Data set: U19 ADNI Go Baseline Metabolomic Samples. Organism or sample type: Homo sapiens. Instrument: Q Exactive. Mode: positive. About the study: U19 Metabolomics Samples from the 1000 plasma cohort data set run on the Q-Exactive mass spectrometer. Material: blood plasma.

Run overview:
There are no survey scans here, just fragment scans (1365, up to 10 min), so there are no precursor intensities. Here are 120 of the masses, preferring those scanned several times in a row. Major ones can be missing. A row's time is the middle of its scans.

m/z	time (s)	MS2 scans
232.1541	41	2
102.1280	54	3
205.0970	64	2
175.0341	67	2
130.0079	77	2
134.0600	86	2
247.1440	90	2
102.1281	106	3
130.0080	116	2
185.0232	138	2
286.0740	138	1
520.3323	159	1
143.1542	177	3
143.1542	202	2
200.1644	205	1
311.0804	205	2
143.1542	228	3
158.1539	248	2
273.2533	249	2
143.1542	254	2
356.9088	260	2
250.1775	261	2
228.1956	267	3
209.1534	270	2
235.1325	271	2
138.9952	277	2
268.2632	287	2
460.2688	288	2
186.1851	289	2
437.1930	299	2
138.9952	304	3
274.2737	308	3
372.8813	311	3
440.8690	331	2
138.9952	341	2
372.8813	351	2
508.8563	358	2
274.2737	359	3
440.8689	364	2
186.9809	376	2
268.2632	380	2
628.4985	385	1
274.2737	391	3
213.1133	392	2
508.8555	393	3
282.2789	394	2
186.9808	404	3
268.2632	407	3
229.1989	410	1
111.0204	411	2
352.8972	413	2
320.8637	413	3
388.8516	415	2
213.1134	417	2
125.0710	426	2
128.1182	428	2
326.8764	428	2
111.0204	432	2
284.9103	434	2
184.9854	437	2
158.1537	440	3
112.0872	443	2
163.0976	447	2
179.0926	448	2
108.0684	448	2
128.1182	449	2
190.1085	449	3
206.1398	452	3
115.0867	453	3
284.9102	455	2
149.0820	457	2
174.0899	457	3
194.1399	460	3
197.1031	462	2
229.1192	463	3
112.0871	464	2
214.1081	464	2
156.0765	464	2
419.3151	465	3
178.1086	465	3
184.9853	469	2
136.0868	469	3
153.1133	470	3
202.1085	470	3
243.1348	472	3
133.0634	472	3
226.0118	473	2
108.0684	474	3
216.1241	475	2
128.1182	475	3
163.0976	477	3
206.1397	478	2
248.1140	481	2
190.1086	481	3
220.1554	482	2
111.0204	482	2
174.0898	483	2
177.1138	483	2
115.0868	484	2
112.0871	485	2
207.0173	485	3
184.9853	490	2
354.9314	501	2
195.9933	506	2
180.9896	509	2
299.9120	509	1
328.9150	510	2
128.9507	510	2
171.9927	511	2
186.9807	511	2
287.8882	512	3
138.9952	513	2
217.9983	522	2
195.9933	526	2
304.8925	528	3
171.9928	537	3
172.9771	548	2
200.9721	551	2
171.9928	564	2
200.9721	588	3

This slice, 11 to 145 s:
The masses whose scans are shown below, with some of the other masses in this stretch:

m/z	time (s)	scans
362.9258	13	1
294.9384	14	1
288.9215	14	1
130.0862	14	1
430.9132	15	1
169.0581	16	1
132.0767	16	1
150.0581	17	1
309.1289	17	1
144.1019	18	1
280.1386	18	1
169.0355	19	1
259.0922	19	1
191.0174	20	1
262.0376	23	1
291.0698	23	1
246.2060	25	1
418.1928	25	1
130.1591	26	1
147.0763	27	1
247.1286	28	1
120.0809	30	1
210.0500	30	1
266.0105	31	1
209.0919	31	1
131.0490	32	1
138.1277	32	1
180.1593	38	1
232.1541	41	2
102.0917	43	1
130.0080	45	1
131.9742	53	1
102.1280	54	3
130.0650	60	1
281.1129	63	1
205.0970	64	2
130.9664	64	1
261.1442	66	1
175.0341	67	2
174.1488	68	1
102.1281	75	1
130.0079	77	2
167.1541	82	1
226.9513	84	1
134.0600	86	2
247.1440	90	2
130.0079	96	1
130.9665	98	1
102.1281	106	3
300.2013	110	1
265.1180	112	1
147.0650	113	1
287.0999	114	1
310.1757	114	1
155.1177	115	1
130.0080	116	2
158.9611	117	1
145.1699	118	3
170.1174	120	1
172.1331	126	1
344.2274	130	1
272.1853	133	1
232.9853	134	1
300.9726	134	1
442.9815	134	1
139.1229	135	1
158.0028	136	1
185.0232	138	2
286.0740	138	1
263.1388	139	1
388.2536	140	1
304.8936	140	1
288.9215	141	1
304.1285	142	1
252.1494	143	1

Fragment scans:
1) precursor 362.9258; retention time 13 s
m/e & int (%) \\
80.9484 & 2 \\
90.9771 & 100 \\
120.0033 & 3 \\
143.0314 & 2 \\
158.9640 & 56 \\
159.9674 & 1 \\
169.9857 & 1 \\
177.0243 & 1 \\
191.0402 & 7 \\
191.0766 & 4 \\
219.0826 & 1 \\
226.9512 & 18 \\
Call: Reads as salt cluster ion.

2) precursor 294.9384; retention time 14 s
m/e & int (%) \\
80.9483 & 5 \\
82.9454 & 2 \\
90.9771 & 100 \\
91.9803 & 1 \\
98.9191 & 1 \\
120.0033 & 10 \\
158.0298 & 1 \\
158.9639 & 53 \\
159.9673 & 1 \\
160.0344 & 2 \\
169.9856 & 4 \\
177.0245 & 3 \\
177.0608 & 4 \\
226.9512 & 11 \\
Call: Reads as salt cluster ion.

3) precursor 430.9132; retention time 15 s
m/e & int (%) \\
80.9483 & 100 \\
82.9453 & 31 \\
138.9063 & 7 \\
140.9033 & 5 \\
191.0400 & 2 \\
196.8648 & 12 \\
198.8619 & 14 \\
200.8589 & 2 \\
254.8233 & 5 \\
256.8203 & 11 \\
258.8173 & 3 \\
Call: Reads as salt cluster ion.

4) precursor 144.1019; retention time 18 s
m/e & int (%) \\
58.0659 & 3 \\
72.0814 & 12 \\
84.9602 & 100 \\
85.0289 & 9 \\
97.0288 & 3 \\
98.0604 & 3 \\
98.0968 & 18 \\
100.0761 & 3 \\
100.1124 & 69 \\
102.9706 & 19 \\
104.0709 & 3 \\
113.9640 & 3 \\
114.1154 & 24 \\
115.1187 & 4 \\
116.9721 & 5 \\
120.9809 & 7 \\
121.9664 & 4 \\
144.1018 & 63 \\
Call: Tentative composition C7H14NO2+.

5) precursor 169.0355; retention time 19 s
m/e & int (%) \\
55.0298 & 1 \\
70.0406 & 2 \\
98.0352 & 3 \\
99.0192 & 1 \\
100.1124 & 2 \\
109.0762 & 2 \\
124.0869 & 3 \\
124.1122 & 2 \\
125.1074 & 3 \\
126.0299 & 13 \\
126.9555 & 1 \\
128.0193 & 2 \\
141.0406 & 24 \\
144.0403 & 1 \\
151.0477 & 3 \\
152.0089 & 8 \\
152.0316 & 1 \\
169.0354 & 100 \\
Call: [M+H]+ of C5H4N4O3, probably Uric acid, O=c1[nH]c(=O)c2[nH]c(O)nc2[nH]1.
Chance of each structure for C5H4N4O3 [M+H]+:
- Uric acid, O=c1[nH]c(=O)c2[nH]c(O)nc2[nH]1, p=0.83
- 2,4-dihydro-1H-pyrazolo[4,3-d]pyrimidine-3,5,7-trione, O=c1[nH]c(=O)c2[nH][nH]c(=O)c2[nH]1, p=0.04
- other, p=0.13
Annotated peaks:
- 55.0298 C2H3N2+
- 98.0352 C3H4N3O+
- 99.0192 C3H3N2O2+
- 126.0299 C4H4N3O2+
- 141.0406 C4H5N4O2+
- 169.0354 C5H5N4O3+ (precursor)

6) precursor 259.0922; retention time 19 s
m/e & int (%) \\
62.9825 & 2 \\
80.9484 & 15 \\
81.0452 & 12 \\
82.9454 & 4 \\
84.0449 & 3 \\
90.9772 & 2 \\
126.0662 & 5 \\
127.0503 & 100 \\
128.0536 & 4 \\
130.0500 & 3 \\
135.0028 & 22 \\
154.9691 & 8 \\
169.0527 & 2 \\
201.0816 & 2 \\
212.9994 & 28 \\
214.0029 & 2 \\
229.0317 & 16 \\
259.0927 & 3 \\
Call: Likely formula C10H14N2O6 ([M+H]+, ion C10H15N2O6+).
Chance of each structure for C10H14N2O6 [M+H]+:
- 5-Methyluridine, Cc1cn(C2OC(CO)C(O)C2O)c(=O)[nH]c1=O, p=0.13
- Imidazoleacetic acid riboside, O=C(O)Cc1cn(C2OC(CO)C(O)C2O)cn1, p=0.08
- 3-Methyluridine, Cn1c(=O)ccn(C2OC(CO)C(O)C2O)c1=O, p=0.07
- Cc1cn(C2OC(CO)C(CO)O2)c(=O)[nH]c1=O, p=0.03
- other, p=0.69
Annotated peaks:
- 81.0452 C4H5N2+
- 127.0503 C5H7N2O2+
- 135.0028 C2H3N2O5+
- 259.0927 C10H15N2O6+ (precursor)

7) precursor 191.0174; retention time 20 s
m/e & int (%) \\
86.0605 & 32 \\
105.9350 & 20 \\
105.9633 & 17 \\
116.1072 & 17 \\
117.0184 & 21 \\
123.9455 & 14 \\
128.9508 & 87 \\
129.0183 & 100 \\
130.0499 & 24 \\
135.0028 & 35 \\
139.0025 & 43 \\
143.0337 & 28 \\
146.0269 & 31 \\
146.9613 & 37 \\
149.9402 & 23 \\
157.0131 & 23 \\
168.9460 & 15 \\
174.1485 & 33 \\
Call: Comes out with scan 5, and the two masses fit one molecule, C5H4N4O3, as [M+H]+ there and [M+Na]+ here. Going by this scan only: Reads as inorganic or metal-containing ion. This scan alone may not settle the call.

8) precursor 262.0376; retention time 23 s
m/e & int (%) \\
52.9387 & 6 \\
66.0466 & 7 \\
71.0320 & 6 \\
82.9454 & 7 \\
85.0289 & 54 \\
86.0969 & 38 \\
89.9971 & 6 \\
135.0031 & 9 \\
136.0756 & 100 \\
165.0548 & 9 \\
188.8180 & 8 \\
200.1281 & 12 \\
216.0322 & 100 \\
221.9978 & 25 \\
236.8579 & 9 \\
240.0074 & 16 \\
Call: Tentatively tyrosine O-sulfate, NC(Cc1ccc(OS(=O)(=O)O)cc1)C(=O)O (C9H11NO6S, [M+H]+). Likely class: Carboxylic acids and derivatives.
Chance of each structure for C9H11NO6S [M+H]+:
- tyrosine O-sulfate, NC(Cc1ccc(OS(=O)(=O)O)cc1)C(=O)O, p=0.62
- N-sulfotyrosine, O=C(O)C(Cc1ccc(O)cc1)NS(=O)(=O)O, p=0.08
- other, p=0.30
Annotated peaks:
- 85.0289 C4H5O2+
- 136.0756 C8H10NO+
- 165.0548 C9H9O3+
- 216.0322 C8H10NO4S+

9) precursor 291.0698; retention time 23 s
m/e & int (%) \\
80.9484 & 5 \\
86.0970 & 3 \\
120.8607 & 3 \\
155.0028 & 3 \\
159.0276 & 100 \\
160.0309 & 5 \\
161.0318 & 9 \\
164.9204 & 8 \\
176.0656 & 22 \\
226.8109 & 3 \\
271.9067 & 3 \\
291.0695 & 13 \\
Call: [M+Na]+ of C10H12N4O5, probably Inosine, O=c1nc[nH]c2c1ncn2C1OC(CO)C(O)C1O.
Chance of each structure for C10H12N4O5 [M+Na]+:
- Inosine, O=c1nc[nH]c2c1ncn2C1OC(CO)C(O)C1O, p=0.82
- Allopurinol riboside, OCC1OC(n2ncc3c(O)ncnc32)C(O)C1O, p=0.03
- other, p=0.15
Annotated peaks:
- 159.0276 C5H4N4NaO+
- 291.0695 C10H12N4NaO5+ (precursor)

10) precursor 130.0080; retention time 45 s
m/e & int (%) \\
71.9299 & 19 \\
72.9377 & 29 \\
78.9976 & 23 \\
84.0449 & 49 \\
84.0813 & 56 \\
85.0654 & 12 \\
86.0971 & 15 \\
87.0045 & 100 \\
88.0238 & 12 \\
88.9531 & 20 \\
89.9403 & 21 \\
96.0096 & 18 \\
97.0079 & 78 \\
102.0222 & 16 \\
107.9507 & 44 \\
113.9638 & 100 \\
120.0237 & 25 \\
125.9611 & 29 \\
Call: No annotation.

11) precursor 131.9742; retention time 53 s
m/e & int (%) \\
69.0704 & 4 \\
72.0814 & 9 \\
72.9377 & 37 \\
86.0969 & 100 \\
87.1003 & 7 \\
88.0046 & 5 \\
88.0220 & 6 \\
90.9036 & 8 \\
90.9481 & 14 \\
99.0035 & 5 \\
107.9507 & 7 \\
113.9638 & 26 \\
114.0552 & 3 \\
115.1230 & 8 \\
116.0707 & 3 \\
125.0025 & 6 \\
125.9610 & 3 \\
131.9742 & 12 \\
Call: Probably not a sample metabolite as such: iron adduct ion, FeC2H6NO2+.

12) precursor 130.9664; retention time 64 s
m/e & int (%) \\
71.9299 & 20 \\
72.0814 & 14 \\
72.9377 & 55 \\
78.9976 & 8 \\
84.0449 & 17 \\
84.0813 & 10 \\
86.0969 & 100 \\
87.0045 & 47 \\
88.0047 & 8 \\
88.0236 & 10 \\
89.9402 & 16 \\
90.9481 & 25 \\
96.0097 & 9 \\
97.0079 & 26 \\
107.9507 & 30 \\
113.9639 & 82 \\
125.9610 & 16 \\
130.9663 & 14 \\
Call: Probably not a sample metabolite as such: iron adduct ion, FeC2H5NO2+.

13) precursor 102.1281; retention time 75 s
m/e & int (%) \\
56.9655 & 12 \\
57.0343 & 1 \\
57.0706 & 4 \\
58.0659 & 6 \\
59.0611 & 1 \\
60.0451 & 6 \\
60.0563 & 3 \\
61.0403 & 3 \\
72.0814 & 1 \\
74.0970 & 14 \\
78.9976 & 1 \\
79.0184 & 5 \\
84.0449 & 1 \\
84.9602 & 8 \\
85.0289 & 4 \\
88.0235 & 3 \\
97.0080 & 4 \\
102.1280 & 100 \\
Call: Tentatively Triethylamine, CCN(CC)CC (C6H15N, [M+H]+).

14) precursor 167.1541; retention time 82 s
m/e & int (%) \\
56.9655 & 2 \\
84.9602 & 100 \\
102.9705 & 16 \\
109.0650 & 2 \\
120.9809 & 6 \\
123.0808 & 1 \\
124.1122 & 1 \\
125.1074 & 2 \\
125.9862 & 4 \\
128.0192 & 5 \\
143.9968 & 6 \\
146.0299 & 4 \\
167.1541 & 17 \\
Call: Tentative composition C10H19N2+. The call may need more than this one scan. Much of the strong signal is not assigned to this ion.

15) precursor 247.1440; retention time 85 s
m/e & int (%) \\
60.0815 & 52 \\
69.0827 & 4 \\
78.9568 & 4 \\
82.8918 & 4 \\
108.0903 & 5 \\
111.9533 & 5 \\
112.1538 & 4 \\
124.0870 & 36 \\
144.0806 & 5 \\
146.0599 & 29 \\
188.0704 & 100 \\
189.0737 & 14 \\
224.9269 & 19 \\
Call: The ion is C14H19N2O2+. This scan alone may not settle the call.
Annotated peaks:
- 60.0815 C3H10N+
- 144.0806 C10H10N+
- 146.0599 C9H8NO+
- 188.0704 C11H10NO2+

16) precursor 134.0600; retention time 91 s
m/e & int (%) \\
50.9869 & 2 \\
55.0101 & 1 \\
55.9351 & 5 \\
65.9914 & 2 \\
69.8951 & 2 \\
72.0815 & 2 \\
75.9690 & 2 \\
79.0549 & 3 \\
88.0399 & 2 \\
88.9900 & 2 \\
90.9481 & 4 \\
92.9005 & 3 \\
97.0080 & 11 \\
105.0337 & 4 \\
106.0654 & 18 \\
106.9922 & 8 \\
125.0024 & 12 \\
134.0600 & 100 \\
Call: The ion is C8H8NO+.

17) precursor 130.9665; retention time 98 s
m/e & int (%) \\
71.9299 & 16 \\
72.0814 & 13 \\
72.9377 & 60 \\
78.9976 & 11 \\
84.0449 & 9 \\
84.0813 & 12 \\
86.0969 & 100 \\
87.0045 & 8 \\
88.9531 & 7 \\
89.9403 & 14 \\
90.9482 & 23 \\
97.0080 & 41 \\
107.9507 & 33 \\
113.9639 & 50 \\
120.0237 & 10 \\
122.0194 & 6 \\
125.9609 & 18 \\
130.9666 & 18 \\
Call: Probably not a sample metabolite as such: iron adduct ion, FeC2H5NO2+.

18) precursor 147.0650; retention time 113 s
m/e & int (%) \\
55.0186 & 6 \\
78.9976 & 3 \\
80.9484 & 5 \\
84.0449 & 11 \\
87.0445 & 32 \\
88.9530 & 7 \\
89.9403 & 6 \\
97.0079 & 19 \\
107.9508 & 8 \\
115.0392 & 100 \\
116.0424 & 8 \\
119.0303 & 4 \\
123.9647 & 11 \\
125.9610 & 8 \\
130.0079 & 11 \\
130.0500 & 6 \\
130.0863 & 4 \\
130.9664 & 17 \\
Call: Tentatively Dimethyl succinate, COC(=O)CCC(=O)OC (C6H10O4, [M+H]+).
Chance of each structure for C6H10O4 [M+H]+:
- Dimethyl succinate, COC(=O)CCC(=O)OC, p=0.69
- methyl 4-methoxy-2-oxobutanoate, COCCC(=O)C(=O)OC, p=0.04
- Monomethyl glutaric acid, COC(=O)CCCC(=O)O, p=0.03
- other, p=0.24
Annotated peaks:
- 55.0186 C3H3O+
- 87.0445 C4H7O2+
- 115.0392 C5H7O3+

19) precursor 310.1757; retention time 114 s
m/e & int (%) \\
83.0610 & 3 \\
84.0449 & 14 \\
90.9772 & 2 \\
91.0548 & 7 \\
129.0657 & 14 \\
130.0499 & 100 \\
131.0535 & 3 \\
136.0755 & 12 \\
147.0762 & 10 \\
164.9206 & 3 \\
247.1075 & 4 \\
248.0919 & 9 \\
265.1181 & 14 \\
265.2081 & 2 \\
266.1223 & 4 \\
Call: Tentative composition C15H24N3O4+.
Annotated peaks:
- 84.0449 C4H6NO+
- 91.0548 C7H7+
- 129.0657 C5H9N2O2+
- 130.0499 C5H8NO3+
- 136.0755 C8H10NO+
- 147.0762 C5H11N2O3+
- 265.1181 C13H17N2O4+

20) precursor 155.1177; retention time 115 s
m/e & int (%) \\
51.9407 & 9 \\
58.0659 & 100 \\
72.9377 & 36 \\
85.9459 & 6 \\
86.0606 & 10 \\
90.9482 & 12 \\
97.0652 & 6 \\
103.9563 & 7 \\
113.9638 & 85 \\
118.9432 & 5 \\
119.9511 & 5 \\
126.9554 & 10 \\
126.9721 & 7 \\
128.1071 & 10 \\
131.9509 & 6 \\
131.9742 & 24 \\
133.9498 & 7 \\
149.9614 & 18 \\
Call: Likely formula C8H14N2O ([M+H]+, ion C8H15N2O+). Much of the strong signal is not assigned to this ion.

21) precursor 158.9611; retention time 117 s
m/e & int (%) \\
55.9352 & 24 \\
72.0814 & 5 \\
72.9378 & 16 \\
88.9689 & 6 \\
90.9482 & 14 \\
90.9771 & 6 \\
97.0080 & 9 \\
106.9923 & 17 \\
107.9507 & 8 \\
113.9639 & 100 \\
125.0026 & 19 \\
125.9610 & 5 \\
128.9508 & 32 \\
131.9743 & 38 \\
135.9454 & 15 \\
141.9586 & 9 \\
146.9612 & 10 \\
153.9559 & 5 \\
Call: Reads as inorganic or metal-containing ion.

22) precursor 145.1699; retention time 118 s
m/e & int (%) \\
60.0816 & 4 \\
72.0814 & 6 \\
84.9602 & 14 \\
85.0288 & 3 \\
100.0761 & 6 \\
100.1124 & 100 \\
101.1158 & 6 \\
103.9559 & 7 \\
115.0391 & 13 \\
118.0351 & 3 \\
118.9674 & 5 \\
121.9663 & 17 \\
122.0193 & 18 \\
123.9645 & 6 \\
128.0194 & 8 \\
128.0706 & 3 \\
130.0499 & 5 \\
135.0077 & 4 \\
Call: Likely formula C8H20N2 ([M+H]+, ion C8H21N2+). Likely class: Organonitrogen compounds.
Chance of each structure for C8H20N2 [M+H]+:
- N,N'-diethylbutane-1,4-diamine, CCNCCCCNCC, p=0.27
- other, p=0.73
Annotated peaks:
- 60.0816 C3H10N+
- 72.0814 C4H10N+
- 100.1124 C6H14N+

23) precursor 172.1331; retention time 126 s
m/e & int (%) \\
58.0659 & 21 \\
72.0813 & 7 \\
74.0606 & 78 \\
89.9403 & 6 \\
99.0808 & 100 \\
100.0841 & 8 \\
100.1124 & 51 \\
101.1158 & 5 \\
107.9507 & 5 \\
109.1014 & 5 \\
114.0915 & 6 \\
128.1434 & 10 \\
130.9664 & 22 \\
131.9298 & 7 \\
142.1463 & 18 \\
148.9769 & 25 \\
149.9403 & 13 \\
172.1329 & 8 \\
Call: Likely formula C9H17NO2 ([M+H]+, ion C9H18NO2+).
Annotated peaks:
- 58.0659 C3H8N+
- 72.0813 C4H10N+
- 74.0606 C3H8NO+
- 99.0808 C6H11O+
- 100.1124 C6H14N+
- 109.1014 C8H13+
- 114.0915 C6H12NO+
- 128.1434 C8H18N+
- 172.1329 C9H18NO2+ (precursor)

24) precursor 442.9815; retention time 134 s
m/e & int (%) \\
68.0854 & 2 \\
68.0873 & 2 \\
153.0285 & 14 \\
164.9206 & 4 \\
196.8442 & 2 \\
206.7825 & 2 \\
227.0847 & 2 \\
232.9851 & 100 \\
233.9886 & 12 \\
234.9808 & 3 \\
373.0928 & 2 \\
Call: Reads as inorganic or metal-containing ion.

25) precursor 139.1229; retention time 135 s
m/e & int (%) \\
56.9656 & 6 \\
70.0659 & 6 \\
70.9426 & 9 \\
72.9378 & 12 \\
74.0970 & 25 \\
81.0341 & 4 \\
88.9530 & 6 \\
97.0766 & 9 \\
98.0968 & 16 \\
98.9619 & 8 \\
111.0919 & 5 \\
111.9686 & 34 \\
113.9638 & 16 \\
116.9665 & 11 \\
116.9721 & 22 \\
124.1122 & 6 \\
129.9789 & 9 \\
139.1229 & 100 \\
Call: Tentative composition C8H15N2+. The call may need more than this one scan.

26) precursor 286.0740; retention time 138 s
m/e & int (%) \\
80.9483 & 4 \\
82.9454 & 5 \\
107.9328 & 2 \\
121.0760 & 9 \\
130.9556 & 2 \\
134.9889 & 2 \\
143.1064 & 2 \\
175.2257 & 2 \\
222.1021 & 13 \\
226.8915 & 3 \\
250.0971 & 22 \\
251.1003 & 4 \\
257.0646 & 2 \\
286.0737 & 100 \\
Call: Losses from the precursor: HCl to 250.0971. Low-mass fragments fit 143.1064 C8H15O2+, 121.0760 C7H9N2+.

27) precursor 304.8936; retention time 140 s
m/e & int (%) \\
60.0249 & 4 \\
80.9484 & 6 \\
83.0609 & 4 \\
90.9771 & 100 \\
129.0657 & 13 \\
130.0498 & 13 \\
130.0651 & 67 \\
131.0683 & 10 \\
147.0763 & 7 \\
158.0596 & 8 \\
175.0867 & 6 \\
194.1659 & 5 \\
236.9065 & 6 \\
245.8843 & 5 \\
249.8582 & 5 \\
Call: Reads as inorganic or metal-containing ion. This scan alone may not settle the call.

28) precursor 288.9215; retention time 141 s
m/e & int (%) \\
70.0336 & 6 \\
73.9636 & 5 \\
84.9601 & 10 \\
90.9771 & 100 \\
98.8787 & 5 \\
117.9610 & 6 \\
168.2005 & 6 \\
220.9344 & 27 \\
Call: Reads as inorganic or metal-containing ion.

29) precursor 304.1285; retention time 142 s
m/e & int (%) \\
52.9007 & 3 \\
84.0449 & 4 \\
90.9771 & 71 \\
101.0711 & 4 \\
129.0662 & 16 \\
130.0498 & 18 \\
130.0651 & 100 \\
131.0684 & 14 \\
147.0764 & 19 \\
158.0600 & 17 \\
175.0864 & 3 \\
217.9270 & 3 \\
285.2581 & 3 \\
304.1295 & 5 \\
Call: [M+H]+ of C15H17N3O4, probably indol-3-ylacetylglutamine, NC(=O)CCC(NC(=O)Cc1c[nH]c2ccccc12)C(=O)O.
Chance of each structure for C15H17N3O4 [M+H]+:
- indol-3-ylacetylglutamine, NC(=O)CCC(NC(=O)Cc1c[nH]c2ccccc12)C(=O)O, p=0.72
- other, p=0.28
Annotated peaks:
- 84.0449 C4H6NO+
- 129.0662 C5H9N2O2+
- 130.0498 C5H8NO3+ (*C(CCC(N)=O)C(=O)O)
- 130.0651 C9H8N+ indolylmethyl (quinolinium)
- 147.0764 C5H11N2O3+ (*NC(CCC(N)=O)C(=O)O)
- 158.0600 C10H8NO+ (*C(=O)Cc1c[nH]c2ccccc12)
- 304.1295 C15H18N3O4+ (precursor)

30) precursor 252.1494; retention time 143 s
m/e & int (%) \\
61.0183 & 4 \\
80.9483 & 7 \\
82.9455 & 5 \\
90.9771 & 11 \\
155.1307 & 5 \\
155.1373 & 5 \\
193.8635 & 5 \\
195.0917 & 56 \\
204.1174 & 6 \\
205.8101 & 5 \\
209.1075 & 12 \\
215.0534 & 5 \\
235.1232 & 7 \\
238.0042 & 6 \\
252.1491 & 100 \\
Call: Tentatively N-demethylmirtazapine, c1ccc2c(c1)Cc1cccnc1N1CCNCC21 (C16H17N3, [M+H]+).
Chance of each structure for C16H17N3 [M+H]+:
- N-demethylmirtazapine, c1ccc2c(c1)Cc1cccnc1N1CCNCC21, p=0.56
- Cc1cc2c3ccccc3nc-2c2n1C(C)NCC2, p=0.11
- other, p=0.33
Annotated peaks:
- 195.0917 C13H11N2+
- 209.1075 C14H13N2+
- 235.1232 C16H15N2+
- 252.1491 C16H18N3+ (precursor)

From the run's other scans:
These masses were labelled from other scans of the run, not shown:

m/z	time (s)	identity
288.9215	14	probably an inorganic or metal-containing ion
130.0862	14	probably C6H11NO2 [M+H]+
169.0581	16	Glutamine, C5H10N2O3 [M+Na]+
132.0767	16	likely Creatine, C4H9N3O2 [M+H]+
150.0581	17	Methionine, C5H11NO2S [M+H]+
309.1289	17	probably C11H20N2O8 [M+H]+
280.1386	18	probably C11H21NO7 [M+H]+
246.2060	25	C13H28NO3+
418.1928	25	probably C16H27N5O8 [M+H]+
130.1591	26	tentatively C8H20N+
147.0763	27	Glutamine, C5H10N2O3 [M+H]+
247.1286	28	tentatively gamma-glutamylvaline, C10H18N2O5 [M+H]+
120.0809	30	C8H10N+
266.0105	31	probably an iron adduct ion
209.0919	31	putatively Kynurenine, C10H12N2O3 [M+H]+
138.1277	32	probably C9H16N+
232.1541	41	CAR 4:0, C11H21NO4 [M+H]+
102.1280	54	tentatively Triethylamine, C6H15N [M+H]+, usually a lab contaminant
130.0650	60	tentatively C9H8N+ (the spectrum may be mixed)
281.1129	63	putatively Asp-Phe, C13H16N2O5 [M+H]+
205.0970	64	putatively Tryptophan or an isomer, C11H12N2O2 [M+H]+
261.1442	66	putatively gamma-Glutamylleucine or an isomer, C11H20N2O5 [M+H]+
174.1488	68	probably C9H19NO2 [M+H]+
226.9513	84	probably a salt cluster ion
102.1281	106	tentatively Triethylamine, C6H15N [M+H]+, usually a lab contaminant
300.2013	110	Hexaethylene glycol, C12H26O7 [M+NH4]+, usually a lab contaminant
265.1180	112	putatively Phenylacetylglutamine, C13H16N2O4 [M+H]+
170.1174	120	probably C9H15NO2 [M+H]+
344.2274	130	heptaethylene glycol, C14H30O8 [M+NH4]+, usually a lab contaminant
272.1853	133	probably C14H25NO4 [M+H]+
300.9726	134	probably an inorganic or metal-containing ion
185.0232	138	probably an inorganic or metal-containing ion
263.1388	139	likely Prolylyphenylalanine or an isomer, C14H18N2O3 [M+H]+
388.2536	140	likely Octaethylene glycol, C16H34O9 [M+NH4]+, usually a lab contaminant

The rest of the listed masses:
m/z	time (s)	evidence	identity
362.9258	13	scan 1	probably a salt cluster ion
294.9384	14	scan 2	probably a salt cluster ion
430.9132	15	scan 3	probably a salt cluster ion
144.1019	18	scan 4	tentatively C7H14NO2+
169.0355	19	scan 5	likely Uric acid, C5H4N4O3 [M+H]+
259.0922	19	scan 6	probably C10H14N2O6 [M+H]+
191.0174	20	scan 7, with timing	probably [M+Na]+ of the molecule that gives 169.0355 (likely Uric acid)
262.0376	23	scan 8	tentatively tyrosine O-sulfate, C9H11NO6S [M+H]+
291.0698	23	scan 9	likely Inosine, C10H12N4O5 [M+Na]+
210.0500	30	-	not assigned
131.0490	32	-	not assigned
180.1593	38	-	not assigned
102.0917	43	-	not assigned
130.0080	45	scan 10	not assigned
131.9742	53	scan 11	probably an iron adduct ion
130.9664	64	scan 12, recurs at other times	probably an iron adduct ion (perhaps background, or a peak's tail)
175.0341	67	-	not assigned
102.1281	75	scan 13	tentatively Triethylamine, C6H15N [M+H]+, usually a lab contaminant
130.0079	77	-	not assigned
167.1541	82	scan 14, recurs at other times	tentatively C10H19N2+ (the spectrum may be mixed) (perhaps background, or a peak's tail)
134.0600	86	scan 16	probably C8H8NO+
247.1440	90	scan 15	probably C14H19N2O2+
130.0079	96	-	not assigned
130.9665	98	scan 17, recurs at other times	probably an iron adduct ion (perhaps background, or a peak's tail)
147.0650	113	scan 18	tentatively Dimethyl succinate, C6H10O4 [M+H]+
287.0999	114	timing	probably [M+Na]+ of the molecule that gives 265.1180 (putatively Phenylacetylglutamine)
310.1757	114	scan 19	tentatively C15H24N3O4+
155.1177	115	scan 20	probably C8H14N2O [M+H]+ (the spectrum may be mixed)
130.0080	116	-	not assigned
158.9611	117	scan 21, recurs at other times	probably an inorganic or metal-containing ion (perhaps background, or a peak's tail)
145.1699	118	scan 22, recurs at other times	probably C8H20N2 [M+H]+ (perhaps background, or a peak's tail)
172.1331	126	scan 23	probably C9H17NO2 [M+H]+
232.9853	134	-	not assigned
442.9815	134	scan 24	probably an inorganic or metal-containing ion
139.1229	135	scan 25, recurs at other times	tentatively C8H15N2+ (perhaps background, or a peak's tail)
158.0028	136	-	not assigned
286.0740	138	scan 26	not assigned
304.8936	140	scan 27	probably an inorganic or metal-containing ion
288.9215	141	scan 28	probably an inorganic or metal-containing ion
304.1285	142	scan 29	likely indol-3-ylacetylglutamine, C15H17N3O4 [M+H]+
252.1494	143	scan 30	tentatively N-demethylmirtazapine, C16H17N3 [M+H]+

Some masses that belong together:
- At 19 s, 2 masses probably come from one molecule, likely Uric acid (C5H4N4O3): 169.0355 [M+H]+ and 191.0174 [M+Na]+.
- At 112 s, 2 masses probably come from one molecule, putatively Phenylacetylglutamine (C13H16N2O4): 265.1180 [M+H]+ and 287.0999 [M+Na]+.